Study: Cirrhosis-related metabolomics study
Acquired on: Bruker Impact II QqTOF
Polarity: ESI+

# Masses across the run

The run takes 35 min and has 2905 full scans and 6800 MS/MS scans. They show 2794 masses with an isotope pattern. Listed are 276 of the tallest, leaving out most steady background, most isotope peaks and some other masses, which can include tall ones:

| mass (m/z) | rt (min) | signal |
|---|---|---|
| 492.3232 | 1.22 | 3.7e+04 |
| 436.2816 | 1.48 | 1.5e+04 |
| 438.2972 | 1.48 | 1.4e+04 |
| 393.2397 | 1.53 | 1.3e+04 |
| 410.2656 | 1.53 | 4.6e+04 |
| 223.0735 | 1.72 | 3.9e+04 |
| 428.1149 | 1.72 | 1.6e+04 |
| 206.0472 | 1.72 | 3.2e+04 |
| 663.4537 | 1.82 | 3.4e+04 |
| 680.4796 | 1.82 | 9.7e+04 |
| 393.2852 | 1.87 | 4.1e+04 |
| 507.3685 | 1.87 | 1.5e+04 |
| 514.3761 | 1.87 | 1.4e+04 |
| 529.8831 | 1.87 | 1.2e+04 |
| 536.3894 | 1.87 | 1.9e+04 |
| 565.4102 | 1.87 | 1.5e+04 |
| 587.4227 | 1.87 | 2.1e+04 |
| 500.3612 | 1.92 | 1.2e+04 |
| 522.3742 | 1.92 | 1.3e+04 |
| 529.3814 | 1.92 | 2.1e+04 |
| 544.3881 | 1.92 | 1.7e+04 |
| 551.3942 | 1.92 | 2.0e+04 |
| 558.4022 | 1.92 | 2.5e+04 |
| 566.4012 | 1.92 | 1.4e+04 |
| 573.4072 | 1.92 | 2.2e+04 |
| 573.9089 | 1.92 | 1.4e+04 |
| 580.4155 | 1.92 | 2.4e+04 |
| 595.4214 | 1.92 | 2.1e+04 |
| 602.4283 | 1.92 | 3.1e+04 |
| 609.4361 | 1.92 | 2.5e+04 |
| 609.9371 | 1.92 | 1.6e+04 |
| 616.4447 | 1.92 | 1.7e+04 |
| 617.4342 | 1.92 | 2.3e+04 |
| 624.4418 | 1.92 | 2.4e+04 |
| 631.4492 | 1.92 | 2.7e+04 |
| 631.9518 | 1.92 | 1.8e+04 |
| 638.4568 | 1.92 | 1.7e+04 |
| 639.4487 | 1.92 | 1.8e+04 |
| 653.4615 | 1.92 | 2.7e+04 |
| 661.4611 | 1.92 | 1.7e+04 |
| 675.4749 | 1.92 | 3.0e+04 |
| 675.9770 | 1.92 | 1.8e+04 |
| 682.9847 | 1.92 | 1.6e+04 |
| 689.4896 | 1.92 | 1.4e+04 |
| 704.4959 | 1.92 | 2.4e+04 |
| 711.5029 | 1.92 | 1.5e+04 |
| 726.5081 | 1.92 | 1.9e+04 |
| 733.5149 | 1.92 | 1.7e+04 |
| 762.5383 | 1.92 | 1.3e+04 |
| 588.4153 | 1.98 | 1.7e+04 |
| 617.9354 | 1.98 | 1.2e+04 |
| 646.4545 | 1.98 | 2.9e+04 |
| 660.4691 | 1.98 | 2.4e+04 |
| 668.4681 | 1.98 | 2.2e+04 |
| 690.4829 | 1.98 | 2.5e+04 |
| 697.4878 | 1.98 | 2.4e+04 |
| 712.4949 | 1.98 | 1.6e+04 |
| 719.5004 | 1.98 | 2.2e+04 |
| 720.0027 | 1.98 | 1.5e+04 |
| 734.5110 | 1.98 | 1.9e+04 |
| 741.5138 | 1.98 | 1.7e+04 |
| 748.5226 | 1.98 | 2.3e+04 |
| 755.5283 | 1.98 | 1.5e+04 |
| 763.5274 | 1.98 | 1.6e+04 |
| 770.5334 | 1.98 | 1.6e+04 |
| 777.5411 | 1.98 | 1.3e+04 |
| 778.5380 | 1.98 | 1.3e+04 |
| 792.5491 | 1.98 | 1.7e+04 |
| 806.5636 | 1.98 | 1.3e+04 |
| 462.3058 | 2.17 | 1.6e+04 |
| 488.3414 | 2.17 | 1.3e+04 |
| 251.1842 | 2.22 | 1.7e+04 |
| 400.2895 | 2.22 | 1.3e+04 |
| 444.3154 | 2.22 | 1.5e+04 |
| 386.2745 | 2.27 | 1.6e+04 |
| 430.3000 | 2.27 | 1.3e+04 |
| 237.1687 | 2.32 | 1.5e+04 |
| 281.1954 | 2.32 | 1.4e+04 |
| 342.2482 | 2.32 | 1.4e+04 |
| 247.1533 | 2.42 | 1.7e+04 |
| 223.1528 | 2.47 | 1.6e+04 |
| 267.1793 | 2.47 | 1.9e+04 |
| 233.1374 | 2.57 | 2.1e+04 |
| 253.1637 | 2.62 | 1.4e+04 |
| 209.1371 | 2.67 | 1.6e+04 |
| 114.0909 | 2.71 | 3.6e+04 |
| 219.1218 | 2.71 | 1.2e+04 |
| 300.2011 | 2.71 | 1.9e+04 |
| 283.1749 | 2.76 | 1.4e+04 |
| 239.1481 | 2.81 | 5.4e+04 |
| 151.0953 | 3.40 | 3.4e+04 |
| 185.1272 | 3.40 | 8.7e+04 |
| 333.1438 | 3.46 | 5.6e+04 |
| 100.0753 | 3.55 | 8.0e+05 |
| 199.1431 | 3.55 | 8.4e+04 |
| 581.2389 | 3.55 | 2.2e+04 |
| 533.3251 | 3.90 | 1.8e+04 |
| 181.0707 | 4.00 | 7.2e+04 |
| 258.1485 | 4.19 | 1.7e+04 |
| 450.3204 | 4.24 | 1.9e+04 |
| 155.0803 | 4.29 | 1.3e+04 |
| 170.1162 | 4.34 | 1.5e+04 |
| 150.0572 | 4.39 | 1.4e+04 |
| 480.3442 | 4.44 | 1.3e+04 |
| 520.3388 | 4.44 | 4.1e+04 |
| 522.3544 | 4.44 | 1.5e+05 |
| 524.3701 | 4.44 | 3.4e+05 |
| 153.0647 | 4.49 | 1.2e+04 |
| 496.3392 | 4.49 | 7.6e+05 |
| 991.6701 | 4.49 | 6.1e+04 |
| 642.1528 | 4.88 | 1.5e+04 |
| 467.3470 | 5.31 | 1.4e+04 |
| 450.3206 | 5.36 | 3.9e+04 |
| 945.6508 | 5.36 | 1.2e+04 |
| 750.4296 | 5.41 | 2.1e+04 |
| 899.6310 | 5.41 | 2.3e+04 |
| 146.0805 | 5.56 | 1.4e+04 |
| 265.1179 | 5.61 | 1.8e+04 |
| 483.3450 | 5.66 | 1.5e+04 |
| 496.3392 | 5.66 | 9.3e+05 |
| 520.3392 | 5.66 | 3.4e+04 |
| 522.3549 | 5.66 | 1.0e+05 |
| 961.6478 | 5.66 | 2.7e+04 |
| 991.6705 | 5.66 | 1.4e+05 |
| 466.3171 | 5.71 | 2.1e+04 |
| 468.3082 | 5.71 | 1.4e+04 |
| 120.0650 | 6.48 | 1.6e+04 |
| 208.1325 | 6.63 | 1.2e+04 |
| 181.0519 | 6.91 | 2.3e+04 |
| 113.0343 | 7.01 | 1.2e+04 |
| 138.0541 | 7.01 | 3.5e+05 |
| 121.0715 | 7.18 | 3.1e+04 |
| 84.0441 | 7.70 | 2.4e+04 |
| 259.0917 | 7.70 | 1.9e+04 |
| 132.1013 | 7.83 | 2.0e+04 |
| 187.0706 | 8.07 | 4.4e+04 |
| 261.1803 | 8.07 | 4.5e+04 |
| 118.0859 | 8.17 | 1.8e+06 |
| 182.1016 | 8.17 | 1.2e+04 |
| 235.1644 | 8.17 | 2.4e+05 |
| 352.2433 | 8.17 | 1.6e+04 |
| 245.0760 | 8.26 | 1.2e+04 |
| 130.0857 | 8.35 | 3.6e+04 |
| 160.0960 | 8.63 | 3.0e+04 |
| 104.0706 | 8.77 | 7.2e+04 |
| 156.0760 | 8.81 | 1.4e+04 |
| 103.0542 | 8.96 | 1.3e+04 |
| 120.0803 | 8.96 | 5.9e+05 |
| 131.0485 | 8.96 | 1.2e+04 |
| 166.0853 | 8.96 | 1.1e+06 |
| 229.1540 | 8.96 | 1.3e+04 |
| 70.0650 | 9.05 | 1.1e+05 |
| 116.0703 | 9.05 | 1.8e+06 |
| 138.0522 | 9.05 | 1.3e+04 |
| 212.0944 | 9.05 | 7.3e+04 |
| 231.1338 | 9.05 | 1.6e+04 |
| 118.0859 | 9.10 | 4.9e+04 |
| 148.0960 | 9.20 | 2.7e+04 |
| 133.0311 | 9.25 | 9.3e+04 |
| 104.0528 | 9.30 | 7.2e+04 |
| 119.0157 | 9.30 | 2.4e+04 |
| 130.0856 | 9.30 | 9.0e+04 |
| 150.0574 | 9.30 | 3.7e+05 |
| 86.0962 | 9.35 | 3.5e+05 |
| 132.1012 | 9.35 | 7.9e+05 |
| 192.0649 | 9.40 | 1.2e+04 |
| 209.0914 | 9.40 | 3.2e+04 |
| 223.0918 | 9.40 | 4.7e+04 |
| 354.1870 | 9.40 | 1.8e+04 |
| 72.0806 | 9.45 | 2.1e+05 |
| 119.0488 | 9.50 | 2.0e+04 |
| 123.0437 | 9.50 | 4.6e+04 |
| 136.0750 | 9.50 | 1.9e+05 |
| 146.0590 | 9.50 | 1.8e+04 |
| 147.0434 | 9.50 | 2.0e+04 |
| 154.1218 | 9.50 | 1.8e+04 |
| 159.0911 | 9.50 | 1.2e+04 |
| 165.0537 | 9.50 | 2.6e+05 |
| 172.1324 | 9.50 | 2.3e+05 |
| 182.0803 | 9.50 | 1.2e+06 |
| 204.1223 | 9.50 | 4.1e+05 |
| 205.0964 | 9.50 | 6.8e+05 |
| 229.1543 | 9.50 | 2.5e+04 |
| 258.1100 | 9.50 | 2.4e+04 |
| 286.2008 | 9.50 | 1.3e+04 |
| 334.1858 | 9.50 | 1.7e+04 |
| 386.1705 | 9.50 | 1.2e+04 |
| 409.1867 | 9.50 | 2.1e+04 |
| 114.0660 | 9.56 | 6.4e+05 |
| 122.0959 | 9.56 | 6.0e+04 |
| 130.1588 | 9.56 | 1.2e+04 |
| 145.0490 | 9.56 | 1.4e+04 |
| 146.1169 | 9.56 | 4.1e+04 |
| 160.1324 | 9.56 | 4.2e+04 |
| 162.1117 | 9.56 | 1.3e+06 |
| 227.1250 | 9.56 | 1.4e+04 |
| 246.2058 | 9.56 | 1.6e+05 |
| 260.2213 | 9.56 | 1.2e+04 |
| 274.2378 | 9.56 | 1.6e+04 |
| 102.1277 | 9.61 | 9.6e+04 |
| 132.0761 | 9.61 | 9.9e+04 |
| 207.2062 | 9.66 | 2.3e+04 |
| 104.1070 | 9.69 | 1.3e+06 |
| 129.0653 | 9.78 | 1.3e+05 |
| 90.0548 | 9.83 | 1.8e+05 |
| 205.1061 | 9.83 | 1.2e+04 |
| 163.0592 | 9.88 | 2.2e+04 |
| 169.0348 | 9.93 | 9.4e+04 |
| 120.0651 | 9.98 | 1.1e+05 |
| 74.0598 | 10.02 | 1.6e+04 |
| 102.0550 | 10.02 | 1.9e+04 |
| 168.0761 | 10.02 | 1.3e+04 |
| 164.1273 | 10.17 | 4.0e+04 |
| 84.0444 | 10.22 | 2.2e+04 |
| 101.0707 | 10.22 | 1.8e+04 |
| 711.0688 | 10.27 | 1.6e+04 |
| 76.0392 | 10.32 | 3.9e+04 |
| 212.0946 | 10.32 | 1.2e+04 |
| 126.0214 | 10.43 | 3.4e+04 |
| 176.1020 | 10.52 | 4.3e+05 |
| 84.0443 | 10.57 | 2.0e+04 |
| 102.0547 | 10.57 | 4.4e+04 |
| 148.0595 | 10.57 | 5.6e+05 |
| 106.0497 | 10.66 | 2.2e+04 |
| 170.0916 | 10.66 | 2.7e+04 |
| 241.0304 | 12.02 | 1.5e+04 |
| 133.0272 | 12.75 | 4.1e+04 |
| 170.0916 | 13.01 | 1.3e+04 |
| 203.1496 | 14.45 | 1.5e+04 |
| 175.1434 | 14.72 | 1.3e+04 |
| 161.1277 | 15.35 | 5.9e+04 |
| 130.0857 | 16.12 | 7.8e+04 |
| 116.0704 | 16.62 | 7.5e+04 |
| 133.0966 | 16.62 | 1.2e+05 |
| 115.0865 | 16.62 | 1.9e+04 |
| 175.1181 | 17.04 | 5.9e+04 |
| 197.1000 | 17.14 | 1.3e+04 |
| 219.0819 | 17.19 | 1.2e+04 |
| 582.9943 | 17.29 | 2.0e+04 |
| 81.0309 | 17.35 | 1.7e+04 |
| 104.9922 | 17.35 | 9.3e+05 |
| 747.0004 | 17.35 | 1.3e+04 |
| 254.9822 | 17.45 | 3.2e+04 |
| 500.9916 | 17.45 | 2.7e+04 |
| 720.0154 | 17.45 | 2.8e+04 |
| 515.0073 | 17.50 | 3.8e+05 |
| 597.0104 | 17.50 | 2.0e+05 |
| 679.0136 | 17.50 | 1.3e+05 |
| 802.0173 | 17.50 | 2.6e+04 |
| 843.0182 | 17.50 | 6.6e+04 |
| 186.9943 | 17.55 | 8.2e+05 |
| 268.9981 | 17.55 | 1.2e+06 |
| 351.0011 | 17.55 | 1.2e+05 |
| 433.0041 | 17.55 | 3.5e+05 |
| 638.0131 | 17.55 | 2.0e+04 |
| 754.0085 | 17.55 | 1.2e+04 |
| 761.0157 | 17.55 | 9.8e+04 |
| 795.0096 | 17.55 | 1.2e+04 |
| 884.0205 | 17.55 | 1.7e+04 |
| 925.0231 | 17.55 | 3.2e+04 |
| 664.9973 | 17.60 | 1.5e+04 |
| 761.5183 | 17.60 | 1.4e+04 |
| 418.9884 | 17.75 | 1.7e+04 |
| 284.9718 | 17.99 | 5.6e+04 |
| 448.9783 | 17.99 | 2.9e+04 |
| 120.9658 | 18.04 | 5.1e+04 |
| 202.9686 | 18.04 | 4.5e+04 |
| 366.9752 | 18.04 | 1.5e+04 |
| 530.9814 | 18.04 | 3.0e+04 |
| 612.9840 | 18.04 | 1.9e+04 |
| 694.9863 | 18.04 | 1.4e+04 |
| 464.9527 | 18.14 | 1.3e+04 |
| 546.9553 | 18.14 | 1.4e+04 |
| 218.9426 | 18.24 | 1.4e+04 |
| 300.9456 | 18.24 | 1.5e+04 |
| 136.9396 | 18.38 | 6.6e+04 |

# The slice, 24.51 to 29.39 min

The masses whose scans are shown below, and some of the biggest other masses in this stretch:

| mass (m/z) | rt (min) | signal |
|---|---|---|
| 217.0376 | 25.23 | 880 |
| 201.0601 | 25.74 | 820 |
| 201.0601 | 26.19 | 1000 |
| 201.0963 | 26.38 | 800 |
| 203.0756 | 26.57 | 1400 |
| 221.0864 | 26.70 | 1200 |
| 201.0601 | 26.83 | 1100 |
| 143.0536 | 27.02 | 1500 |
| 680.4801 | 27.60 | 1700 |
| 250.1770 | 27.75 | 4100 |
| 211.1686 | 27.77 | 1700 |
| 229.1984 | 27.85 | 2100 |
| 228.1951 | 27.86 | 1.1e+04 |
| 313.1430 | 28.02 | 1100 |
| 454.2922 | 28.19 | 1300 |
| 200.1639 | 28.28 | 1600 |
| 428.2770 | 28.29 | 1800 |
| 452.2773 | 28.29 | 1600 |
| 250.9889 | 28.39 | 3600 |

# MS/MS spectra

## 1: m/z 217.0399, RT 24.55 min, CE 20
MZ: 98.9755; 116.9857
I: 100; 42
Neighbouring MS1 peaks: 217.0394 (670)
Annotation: Likely inorganic or metal-containing ion. This scan alone may not settle the call. (p = 0.74)

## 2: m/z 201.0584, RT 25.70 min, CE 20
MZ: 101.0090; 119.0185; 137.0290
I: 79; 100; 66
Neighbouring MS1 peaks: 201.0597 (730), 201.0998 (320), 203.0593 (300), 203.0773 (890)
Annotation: Probably not a sample metabolite as such: magnesium adduct ion, MgC7H13O5+. (p = 0.70)

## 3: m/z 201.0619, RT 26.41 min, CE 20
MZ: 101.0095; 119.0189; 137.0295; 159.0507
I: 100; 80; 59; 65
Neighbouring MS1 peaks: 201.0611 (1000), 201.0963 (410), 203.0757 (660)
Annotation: Probably not a sample metabolite as such: magnesium adduct ion, MgC7H13O5+. (p = 0.70)

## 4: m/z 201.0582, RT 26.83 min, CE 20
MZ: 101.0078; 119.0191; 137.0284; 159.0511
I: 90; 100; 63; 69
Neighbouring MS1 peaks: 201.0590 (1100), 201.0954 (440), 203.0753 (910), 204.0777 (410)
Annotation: Probably not a sample metabolite as such: magnesium adduct ion, MgC7H13O5+. (p = 0.70)

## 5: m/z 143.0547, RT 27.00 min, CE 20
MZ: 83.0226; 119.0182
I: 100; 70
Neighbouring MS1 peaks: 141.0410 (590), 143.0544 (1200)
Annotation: Probably not a sample metabolite as such: magnesium adduct ion, MgC3H9N3O2+. (p = 0.69)

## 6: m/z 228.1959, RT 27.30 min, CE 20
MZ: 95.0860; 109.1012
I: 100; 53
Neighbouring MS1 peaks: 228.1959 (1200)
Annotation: Ion formula C13H26NO2+; adduct and structure open. (p = 1.00).
Assigned peaks: m/z 109.1012 C8H13+ | m/z 95.0860 C7H11+

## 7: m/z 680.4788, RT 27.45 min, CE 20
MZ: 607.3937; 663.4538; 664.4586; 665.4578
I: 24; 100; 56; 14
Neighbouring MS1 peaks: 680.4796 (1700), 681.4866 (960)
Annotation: Ion formula probably C42H67NO4P+. The call may need more than this one scan. (p = 0.60).
Assigned peaks: m/z 663.4538 C42H64O4P+ loss of NH3 | m/z 607.3937 C38H56O4P+ loss of C4H11N
Candidates for C42H63O4P [M+NH4]+, with the chance of each: 34% Tris(2,4-di-tert-butylphenyl)phosphate, CC(C)(C)c1ccc(OP(=O)(Oc2ccc(C(C)(C)C)cc2C(C)(C)C)Oc2ccc(C(C)(C)C)cc2C(C)(C)C)c(C(C)(C)C)c1 | 66% something else

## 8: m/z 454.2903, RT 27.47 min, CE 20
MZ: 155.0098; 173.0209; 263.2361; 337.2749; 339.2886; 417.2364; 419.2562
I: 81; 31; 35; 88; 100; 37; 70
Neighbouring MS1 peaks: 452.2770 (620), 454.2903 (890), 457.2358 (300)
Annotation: Ion formula probably C21H45NO7P+. (p = 0.75).
Assigned peaks: m/z 419.2562 C21H40O6P+ loss of H2O + NH3 | m/z 263.2361 C18H31O+ | m/z 155.0098 C3H8O5P+

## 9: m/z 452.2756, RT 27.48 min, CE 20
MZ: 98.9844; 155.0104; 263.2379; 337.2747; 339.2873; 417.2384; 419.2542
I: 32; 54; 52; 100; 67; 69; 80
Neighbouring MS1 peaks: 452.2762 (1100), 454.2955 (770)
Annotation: Ion formula probably C21H43NO7P+. (p = 0.65).
Assigned peaks: m/z 417.2384 C21H38O6P+ loss of H2O + NH3 | m/z 263.2379 C18H31O+ | m/z 155.0104 C3H8O5P+ | m/z 98.9844 H4O4P+

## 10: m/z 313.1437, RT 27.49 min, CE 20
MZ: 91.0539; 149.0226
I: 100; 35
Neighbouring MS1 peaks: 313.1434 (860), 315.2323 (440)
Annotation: [M+H]+ of C19H20O4: Benzyl butyl phthalate, CCCCOC(=O)c1ccccc1C(=O)OCc1ccccc1, or an isomer much like it. (p = 0.96).
Assigned peaks: m/z 149.0226 C8H5O3+ | m/z 91.0539 C7H7+
Candidates for C19H20O4 [M+H]+, with the chance of each: 47% Benzyl butyl phthalate, CCCCOC(=O)c1ccccc1C(=O)OCc1ccccc1 | 53% something else

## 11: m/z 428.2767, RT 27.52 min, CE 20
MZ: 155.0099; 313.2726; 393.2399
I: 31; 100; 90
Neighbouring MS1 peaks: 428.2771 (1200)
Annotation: Ion formula C19H43NO7P+; adduct and structure open. (p = 0.98).
Assigned peaks: m/z 393.2399 C19H38O6P+ loss of H2O + NH3 | m/z 155.0099 C3H8O5P+

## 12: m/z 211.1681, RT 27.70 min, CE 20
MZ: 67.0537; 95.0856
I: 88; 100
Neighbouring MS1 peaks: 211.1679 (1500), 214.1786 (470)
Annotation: Ion formula C13H23O2+; adduct and structure open. Another ion of the same compound would help confirm this. (p = 0.93).
Assigned peaks: m/z 95.0856 C7H11+ | m/z 67.0537 C5H7+

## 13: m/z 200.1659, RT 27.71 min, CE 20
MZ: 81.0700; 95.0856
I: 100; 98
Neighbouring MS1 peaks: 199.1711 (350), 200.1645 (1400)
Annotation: Ion formula C11H22NO2+; adduct and structure open. This scan alone may not settle the call. (p = 0.94).
Assigned peaks: m/z 95.0856 C7H11+ | m/z 81.0700 C6H9+

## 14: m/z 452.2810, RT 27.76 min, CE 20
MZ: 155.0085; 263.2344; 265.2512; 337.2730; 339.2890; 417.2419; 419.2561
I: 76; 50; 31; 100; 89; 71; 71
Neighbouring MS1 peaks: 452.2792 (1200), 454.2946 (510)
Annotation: Ion formula probably C21H43NO7P+. (p = 0.65).
Assigned peaks: m/z 417.2419 C21H38O6P+ loss of H2O + NH3 | m/z 265.2512 C18H33O+ | m/z 263.2344 C18H31O+ | m/z 155.0085 C3H8O5P+

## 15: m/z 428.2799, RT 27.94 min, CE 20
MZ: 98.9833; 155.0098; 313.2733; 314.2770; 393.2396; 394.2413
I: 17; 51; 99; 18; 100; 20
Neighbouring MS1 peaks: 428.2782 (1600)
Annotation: Probably LPA 16:0, C19H39O7P, as [M+NH4]+. (p = 0.76).
Assigned peaks: m/z 393.2396 C19H38O6P+ loss of H2O + NH3 | m/z 155.0098 C3H8O5P+ | m/z 98.9833 H4O4P+

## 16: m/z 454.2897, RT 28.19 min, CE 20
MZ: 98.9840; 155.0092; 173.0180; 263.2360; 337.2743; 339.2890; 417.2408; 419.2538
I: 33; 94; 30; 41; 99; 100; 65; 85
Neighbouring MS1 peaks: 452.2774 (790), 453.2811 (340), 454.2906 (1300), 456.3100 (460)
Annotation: Ion formula C21H45NO7P+; adduct and structure open. (p = 0.90).
Assigned peaks: m/z 419.2538 C21H40O6P+ loss of H2O + NH3 | m/z 263.2360 C18H31O+ | m/z 155.0092 C3H8O5P+ | m/z 98.9840 H4O4P+

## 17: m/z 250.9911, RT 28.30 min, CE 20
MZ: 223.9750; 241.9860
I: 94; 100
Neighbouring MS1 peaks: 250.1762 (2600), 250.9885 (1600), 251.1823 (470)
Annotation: Likely inorganic or metal-containing ion. (p = 0.80)

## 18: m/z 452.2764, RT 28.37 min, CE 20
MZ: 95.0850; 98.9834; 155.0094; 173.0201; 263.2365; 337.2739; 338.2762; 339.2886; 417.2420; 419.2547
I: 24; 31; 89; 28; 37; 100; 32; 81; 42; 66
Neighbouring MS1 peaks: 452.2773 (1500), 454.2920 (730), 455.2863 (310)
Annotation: Ion formula probably C21H43NO7P+. (p = 0.65).
Assigned peaks: m/z 417.2420 C21H38O6P+ loss of H2O + NH3 | m/z 263.2365 C18H31O+ | m/z 173.0201 C3H10O6P+ | m/z 155.0094 C3H8O5P+ | m/z 98.9834 H4O4P+ | m/z 95.0850 C7H11+

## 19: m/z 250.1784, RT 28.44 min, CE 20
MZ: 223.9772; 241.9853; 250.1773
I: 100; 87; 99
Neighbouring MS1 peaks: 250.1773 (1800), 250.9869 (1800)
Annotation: Ion formula C13H25NNaO2+; adduct and structure open. Another ion of the same compound would help confirm this. Much of the strong signal is not assigned to this ion.

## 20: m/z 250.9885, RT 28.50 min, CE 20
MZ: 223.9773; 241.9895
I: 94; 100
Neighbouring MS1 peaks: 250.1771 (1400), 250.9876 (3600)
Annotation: Likely inorganic or metal-containing ion. (p = 0.80)

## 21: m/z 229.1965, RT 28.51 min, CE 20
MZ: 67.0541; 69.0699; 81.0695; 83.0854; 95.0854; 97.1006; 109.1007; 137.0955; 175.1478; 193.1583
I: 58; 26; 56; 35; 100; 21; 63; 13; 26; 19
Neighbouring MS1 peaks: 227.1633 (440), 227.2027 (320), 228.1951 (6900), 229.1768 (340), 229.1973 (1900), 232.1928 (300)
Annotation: Ion formula C17H25+; adduct and structure open. (p = 0.98).
Assigned peaks: m/z 175.1478 C13H19+ loss of C4H6 | m/z 109.1007 C8H13+ | m/z 97.1006 C7H13+ | m/z 95.0854 C7H11+ | m/z 83.0854 C6H11+ | m/z 81.0695 C6H9+ | m/z 69.0699 C5H9+ | m/z 67.0541 C5H7+

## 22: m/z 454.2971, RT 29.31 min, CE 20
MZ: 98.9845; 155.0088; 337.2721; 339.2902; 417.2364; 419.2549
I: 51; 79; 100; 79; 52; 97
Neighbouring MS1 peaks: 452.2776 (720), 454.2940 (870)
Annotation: Ion formula probably C21H45NO7P+. (p = 0.75).
Assigned peaks: m/z 419.2549 C21H40O6P+ loss of H2O + NH3 | m/z 155.0088 C3H8O5P+ | m/z 98.9845 H4O4P+

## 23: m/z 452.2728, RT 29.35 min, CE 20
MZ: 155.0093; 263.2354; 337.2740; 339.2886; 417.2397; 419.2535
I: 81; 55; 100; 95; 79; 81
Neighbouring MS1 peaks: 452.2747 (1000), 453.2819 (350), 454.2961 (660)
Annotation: Ion formula probably C21H43NO7P+. (p = 0.65).
Assigned peaks: m/z 417.2397 C21H38O6P+ loss of H2O + NH3 | m/z 263.2354 C18H31O+ | m/z 155.0093 C3H8O5P+

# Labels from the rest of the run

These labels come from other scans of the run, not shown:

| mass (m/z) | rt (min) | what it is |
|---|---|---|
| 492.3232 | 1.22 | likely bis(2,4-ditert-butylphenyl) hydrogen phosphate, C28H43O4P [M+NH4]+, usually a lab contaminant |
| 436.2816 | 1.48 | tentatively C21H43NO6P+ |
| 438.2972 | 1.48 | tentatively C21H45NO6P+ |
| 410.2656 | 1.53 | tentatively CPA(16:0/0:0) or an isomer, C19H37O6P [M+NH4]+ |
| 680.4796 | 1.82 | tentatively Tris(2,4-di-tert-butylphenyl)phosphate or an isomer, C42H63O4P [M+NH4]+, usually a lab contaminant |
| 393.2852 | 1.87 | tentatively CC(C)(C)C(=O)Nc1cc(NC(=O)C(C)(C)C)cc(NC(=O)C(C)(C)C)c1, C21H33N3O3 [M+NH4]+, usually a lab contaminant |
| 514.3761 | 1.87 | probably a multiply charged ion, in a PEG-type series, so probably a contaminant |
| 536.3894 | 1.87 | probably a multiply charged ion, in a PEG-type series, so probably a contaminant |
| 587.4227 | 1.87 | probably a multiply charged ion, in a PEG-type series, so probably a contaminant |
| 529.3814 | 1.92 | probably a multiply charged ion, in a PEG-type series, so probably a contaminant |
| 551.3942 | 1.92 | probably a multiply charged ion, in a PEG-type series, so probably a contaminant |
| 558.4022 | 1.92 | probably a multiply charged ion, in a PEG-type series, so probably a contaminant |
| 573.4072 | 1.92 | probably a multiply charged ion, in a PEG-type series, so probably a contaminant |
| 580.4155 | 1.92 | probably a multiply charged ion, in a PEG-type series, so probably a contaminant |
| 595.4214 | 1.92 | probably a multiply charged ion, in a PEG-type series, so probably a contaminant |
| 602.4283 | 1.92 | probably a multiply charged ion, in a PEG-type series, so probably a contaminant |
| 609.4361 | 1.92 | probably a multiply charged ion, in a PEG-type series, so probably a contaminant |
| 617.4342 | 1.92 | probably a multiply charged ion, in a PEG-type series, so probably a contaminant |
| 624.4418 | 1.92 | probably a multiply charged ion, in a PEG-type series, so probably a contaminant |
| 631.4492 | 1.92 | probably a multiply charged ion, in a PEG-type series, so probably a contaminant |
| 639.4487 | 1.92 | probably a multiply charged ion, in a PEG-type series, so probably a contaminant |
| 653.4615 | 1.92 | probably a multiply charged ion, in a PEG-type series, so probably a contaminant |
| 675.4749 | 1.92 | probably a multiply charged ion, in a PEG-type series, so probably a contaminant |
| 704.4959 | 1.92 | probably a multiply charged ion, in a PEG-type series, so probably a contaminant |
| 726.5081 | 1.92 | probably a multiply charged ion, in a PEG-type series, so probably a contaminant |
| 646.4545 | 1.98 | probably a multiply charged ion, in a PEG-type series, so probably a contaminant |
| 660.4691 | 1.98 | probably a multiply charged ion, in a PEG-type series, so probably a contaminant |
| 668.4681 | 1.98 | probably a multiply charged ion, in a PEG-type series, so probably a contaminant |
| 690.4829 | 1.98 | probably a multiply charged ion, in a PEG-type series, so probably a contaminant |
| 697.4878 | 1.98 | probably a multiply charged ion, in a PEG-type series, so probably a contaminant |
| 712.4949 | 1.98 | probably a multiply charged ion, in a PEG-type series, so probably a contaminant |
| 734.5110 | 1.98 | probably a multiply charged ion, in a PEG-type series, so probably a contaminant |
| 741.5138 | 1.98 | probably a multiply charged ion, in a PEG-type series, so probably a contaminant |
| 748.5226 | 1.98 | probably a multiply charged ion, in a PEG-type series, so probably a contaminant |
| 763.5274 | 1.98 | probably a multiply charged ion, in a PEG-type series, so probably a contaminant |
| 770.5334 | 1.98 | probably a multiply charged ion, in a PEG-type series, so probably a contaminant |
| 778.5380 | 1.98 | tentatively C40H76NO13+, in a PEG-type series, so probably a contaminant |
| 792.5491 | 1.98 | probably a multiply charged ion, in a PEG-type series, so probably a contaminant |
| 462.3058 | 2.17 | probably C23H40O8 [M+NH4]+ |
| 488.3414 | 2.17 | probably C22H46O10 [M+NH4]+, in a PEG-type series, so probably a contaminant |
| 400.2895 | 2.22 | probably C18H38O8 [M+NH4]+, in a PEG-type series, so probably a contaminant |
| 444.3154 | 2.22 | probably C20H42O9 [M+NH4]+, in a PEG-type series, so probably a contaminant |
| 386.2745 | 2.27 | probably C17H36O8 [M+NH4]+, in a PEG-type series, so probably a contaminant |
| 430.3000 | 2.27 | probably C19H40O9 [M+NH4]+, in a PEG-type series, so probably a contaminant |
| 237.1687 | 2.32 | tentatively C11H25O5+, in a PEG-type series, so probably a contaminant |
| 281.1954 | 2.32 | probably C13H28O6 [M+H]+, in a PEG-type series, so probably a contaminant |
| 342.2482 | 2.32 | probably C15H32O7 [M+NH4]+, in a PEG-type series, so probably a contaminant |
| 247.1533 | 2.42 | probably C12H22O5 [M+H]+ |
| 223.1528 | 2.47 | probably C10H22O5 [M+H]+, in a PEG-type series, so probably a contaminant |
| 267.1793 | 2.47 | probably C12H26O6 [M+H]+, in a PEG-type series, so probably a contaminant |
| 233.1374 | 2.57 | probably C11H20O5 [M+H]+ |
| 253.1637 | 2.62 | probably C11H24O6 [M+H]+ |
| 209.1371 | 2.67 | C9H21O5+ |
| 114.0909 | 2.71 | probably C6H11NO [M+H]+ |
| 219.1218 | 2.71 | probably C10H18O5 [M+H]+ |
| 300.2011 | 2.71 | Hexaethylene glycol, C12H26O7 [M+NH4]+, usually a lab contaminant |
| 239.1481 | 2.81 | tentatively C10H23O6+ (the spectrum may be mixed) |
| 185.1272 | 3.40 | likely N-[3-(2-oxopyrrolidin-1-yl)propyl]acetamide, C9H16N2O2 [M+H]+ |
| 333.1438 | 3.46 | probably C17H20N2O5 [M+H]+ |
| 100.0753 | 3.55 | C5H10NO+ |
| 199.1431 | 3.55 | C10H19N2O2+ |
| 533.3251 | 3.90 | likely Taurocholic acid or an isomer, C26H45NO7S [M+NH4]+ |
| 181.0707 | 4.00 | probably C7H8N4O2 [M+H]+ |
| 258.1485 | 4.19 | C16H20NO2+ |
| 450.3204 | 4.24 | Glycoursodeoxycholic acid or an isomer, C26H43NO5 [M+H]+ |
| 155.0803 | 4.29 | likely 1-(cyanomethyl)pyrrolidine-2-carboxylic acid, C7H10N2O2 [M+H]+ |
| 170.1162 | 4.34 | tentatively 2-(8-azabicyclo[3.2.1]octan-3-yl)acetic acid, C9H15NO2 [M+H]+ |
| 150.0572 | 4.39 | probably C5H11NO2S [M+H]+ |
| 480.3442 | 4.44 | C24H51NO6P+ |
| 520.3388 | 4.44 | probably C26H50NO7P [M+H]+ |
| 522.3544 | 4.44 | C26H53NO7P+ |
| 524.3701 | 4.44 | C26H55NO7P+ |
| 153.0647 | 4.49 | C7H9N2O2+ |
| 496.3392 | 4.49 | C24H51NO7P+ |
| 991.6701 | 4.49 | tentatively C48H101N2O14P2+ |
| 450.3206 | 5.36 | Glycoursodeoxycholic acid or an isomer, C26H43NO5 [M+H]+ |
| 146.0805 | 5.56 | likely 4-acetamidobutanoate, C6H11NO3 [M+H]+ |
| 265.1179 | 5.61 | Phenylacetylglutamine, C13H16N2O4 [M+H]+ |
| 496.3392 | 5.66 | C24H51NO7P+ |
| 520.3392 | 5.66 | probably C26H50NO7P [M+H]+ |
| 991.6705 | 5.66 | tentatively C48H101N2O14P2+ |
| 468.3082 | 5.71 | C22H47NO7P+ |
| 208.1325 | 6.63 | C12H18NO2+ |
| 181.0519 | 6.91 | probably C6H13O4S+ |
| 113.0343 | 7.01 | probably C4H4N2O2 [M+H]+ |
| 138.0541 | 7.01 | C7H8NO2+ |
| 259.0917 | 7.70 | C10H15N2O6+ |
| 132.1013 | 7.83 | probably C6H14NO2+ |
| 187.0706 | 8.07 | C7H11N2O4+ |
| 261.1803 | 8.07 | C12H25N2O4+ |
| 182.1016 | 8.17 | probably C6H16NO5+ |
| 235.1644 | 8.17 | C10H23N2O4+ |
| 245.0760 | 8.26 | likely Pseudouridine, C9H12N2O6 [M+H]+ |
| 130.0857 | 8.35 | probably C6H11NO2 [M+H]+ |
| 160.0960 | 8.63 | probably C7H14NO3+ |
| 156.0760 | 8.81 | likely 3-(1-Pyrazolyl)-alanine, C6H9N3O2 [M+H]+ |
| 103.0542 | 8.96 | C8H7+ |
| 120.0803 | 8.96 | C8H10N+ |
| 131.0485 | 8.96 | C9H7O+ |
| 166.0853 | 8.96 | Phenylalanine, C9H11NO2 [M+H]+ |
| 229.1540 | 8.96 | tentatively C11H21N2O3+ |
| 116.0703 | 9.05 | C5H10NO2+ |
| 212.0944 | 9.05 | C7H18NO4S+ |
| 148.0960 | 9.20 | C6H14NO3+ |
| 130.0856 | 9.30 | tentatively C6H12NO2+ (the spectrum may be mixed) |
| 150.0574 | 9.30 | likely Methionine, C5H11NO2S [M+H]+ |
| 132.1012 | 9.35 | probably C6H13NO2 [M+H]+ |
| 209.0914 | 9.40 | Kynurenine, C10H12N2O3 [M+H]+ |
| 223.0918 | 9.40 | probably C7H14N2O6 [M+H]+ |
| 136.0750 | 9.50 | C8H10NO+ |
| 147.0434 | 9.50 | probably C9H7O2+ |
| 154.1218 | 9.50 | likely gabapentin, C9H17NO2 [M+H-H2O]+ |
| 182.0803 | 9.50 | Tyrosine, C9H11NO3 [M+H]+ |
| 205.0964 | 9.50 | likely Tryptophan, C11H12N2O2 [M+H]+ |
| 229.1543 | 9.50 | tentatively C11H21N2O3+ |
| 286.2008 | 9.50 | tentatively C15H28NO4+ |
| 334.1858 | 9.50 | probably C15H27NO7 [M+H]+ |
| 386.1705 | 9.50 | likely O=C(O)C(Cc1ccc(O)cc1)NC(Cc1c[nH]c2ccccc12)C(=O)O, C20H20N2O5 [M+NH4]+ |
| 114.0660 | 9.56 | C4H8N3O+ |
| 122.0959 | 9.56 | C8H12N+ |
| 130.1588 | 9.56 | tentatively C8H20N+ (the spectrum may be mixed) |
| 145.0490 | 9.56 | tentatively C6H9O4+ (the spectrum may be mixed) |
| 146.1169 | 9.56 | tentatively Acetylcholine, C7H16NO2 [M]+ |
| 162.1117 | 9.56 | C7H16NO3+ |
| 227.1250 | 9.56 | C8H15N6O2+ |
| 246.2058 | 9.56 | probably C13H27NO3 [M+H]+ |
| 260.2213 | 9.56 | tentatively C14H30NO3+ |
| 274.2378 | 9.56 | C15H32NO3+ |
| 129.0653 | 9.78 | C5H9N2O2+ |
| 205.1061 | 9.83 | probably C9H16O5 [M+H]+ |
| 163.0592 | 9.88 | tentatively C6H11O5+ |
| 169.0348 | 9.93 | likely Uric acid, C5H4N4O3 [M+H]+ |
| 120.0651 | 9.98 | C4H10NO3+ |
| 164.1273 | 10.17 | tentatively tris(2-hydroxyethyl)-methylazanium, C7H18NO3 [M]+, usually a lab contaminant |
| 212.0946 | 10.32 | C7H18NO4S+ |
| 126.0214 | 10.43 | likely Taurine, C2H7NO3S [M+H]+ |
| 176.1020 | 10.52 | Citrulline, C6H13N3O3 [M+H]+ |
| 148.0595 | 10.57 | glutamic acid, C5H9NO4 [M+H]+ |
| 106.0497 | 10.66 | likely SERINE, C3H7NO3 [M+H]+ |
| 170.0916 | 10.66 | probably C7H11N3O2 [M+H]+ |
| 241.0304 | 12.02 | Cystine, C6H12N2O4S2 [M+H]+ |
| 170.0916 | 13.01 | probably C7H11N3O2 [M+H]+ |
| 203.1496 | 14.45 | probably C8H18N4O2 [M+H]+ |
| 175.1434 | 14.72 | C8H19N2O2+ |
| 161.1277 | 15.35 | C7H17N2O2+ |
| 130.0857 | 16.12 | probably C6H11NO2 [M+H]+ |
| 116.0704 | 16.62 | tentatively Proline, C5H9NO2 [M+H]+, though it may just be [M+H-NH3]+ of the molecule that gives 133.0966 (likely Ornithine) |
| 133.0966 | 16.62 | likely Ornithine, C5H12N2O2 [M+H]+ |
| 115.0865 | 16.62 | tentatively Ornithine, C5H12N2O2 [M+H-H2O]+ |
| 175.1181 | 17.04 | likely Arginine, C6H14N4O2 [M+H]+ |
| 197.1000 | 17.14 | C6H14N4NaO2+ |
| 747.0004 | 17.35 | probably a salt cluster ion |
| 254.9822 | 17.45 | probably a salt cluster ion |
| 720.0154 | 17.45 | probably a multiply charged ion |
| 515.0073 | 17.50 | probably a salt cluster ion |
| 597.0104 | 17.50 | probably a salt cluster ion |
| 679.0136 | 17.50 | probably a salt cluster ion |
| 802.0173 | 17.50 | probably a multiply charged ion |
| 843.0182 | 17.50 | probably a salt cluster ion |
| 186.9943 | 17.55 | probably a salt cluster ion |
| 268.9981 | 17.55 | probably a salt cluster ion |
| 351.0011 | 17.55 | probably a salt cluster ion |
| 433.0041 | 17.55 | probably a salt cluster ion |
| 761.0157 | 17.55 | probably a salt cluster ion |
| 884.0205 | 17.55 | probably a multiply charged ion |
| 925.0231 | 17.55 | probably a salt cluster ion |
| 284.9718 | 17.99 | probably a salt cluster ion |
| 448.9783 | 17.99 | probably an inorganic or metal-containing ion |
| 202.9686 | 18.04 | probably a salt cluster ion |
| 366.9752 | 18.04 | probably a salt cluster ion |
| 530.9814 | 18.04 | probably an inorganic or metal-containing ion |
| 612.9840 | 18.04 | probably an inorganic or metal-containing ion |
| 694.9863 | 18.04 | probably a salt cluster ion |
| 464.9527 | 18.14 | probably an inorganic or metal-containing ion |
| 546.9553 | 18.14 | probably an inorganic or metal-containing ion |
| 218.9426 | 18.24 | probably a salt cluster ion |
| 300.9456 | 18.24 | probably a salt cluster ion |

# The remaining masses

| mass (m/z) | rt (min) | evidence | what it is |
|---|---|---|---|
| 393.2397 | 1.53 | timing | probably [M+H]+ of the molecule that gives 410.2656 (tentatively CPA(16:0/0:0) or an isomer) |
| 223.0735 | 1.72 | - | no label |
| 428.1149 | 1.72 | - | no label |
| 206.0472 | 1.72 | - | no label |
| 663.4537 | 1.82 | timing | probably [M+H]+ of the molecule that gives 680.4796 (tentatively Tris(2,4-di-tert-butylphenyl)phosphate or an isomer), usually a lab contaminant |
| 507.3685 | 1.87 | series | probably a PEG-type polymer or detergent, in a series 44.026 Da apart in neutral mass |
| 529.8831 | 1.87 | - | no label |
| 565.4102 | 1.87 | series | probably a PEG-type polymer or detergent, in a series 44.026 Da apart in neutral mass |
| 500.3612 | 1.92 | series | probably a PEG-type polymer or detergent, in a series 44.026 Da apart in neutral mass |
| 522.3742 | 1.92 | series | probably a PEG-type polymer or detergent, in a series 44.026 Da apart in neutral mass |
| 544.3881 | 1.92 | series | probably a PEG-type polymer or detergent, in a series 44.026 Da apart in neutral mass |
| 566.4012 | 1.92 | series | probably a PEG-type polymer or detergent, in a series 44.026 Da apart in neutral mass |
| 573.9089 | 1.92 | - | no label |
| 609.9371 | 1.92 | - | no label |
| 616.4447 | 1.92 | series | probably a PEG-type polymer or detergent, in a series 44.026 Da apart in neutral mass |
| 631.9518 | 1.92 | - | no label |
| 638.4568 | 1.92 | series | probably a PEG-type polymer or detergent, in a series 44.026 Da apart in neutral mass |
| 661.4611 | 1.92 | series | probably a PEG-type polymer or detergent, in a series 44.026 Da apart in neutral mass |
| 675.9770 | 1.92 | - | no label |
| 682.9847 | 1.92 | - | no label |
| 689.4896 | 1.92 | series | probably a PEG-type polymer or detergent, in a series 44.026 Da apart in neutral mass |
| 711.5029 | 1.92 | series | probably a PEG-type polymer or detergent, in a series 44.026 Da apart in neutral mass |
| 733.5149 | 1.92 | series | probably a PEG-type polymer or detergent, in a series 44.026 Da apart in neutral mass |
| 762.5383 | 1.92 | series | probably a PEG-type polymer or detergent, in a series 44.026 Da apart in neutral mass |
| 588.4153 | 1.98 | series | probably a PEG-type polymer or detergent, in a series 44.026 Da apart in neutral mass |
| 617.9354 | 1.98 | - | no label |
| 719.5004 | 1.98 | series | probably a PEG-type polymer or detergent, in a series 44.026 Da apart in neutral mass |
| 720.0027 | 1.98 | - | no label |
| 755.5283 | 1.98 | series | probably a PEG-type polymer or detergent, in a series 44.026 Da apart in neutral mass |
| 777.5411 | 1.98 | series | probably a PEG-type polymer or detergent, in a series 44.026 Da apart in neutral mass |
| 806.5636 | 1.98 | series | probably a PEG-type polymer or detergent, in a series 44.026 Da apart in neutral mass |
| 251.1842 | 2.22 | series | probably a PEG-type polymer or detergent, in a series 44.026 Da apart in neutral mass |
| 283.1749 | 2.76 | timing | probably [M+H]+ of the molecule that gives 300.2011 (Hexaethylene glycol), usually a lab contaminant |
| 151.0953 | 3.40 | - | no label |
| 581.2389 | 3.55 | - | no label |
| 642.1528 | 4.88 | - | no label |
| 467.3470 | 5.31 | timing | probably [M+NH4]+ of the molecule that gives 450.3206 (Glycoursodeoxycholic acid or an isomer) |
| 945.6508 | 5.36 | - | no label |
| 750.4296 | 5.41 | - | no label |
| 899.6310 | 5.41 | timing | probably [2M+H]+ of the molecule that gives 450.3206 (Glycoursodeoxycholic acid or an isomer) |
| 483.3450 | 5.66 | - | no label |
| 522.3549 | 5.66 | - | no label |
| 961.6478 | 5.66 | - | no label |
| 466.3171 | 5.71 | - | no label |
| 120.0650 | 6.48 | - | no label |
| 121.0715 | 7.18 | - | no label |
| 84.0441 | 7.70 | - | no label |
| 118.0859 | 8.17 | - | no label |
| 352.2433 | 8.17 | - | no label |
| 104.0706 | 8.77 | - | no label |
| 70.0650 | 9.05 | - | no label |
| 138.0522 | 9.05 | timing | probably [M+Na]+ of the molecule that gives 116.0703 (C5H9NO2) |
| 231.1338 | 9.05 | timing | probably [2M+H]+ of the molecule that gives 116.0703 (C5H9NO2) |
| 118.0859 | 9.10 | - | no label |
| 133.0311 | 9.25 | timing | probably [M+H-NH3]+ of the molecule that gives 150.0574 (likely Methionine) |
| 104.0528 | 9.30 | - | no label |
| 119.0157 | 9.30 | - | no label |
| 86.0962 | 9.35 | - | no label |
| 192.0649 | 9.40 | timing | probably [M+H-NH3]+ of the molecule that gives 209.0914 (Kynurenine) |
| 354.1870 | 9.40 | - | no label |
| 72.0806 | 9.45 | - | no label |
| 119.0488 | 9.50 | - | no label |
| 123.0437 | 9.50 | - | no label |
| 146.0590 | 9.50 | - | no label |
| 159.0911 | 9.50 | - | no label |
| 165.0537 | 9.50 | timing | probably [M+H-NH3]+ of the molecule that gives 182.0803 (Tyrosine) |
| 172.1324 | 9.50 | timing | probably [M+H]+ of the molecule that gives 154.1218 (likely gabapentin) |
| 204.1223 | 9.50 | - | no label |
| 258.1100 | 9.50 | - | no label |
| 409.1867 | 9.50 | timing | probably [2M+H]+ of the molecule that gives 205.0964 (likely Tryptophan) |
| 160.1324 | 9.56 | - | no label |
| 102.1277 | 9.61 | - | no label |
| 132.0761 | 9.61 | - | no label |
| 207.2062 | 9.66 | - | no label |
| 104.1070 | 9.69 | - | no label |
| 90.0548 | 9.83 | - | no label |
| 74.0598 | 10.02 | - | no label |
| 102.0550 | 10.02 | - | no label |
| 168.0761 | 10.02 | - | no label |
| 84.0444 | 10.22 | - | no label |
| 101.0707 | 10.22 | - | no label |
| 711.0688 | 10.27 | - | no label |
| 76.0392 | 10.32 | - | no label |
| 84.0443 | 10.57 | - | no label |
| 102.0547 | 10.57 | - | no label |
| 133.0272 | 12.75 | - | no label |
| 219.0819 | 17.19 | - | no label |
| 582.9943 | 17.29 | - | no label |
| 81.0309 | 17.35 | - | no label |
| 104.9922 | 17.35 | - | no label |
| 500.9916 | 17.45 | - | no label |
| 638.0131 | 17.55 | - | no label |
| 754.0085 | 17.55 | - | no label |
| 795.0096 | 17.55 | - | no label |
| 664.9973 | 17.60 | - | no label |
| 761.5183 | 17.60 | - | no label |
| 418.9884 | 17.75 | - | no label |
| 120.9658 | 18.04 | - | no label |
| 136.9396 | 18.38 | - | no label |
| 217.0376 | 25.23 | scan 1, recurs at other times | probably an inorganic or metal-containing ion (perhaps background, or a peak's tail) |
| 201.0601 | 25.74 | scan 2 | probably a magnesium adduct ion |
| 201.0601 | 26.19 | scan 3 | probably a magnesium adduct ion |
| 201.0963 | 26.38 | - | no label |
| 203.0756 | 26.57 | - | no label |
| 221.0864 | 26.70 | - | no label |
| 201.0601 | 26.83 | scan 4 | probably a magnesium adduct ion |
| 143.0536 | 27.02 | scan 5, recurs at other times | probably a magnesium adduct ion (perhaps background, or a peak's tail) |
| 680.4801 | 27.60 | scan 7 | tentatively C42H67NO4P+ |
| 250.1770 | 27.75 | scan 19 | probably C13H25NNaO2+ (the spectrum may be mixed) |
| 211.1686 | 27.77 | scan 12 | probably C13H23O2+ |
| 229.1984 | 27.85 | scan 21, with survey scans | probably an isotope peak of 228.1951, and not the ion that its scan alone suggests |
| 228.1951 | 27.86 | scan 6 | C13H26NO2+ |
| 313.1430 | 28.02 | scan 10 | Benzyl butyl phthalate or an isomer, C19H20O4 [M+H]+, usually a lab contaminant |
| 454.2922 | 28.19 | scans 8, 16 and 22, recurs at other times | tentatively C21H45NO7P+ (perhaps background, or a peak's tail) |
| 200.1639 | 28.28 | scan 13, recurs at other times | probably C11H22NO2+ (perhaps background, or a peak's tail) |
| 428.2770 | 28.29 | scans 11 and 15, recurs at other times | likely LPA 16:0, C19H39O7P [M+NH4]+ (perhaps background, or a peak's tail) |
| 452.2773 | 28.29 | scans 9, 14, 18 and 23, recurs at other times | tentatively C21H43NO7P+ (perhaps background, or a peak's tail) |
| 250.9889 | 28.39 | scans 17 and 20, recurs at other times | probably an inorganic or metal-containing ion (perhaps background, or a peak's tail) |

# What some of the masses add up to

- At 1.53 min, 2 masses probably come from one molecule, tentatively CPA(16:0/0:0) or an isomer (C19H37O6P): 410.2656 [M+NH4]+ and 393.2397 [M+H]+.
- At 1.82 min, 2 masses probably come from one molecule, tentatively Tris(2,4-di-tert-butylphenyl)phosphate or an isomer (C42H63O4P), usually a lab contaminant: 680.4796 [M+NH4]+ and 663.4537 [M+H]+.
- At 2.71 min, 2 masses probably come from one molecule, Hexaethylene glycol (C12H26O7), usually a lab contaminant: 300.2011 [M+NH4]+ and 283.1749 [M+H]+.
- At 5.36 min, 3 masses probably come from one molecule, Glycoursodeoxycholic acid or an isomer (C26H43NO5): 450.3206 [M+H]+, 467.3470 [M+NH4]+ and 899.6310 [2M+H]+.
- At 9.05 min, 3 masses probably come from one molecule, C5H9NO2: 116.0703 [M+H]+, 138.0522 [M+Na]+ and 231.1338 [2M+H]+.
- At 9.30 min, 2 masses probably come from one molecule, likely Methionine (C5H11NO2S): 150.0574 [M+H]+ and 133.0311 [M+H-NH3]+.
- At 9.40 min, 2 masses probably come from one molecule, Kynurenine (C10H12N2O3): 209.0914 [M+H]+ and 192.0649 [M+H-NH3]+.
- At 9.50 min, 2 masses probably come from one molecule, Tyrosine (C9H11NO3): 182.0803 [M+H]+ and 165.0537 [M+H-NH3]+.
- At 9.50 min, 2 masses probably come from one molecule, likely Tryptophan (C11H12N2O2): 205.0964 [M+H]+ and 409.1867 [2M+H]+.
- At 9.50 min, 2 masses probably come from one molecule, likely gabapentin (C9H17NO2): 154.1218 [M+H-H2O]+ and 172.1324 [M+H]+.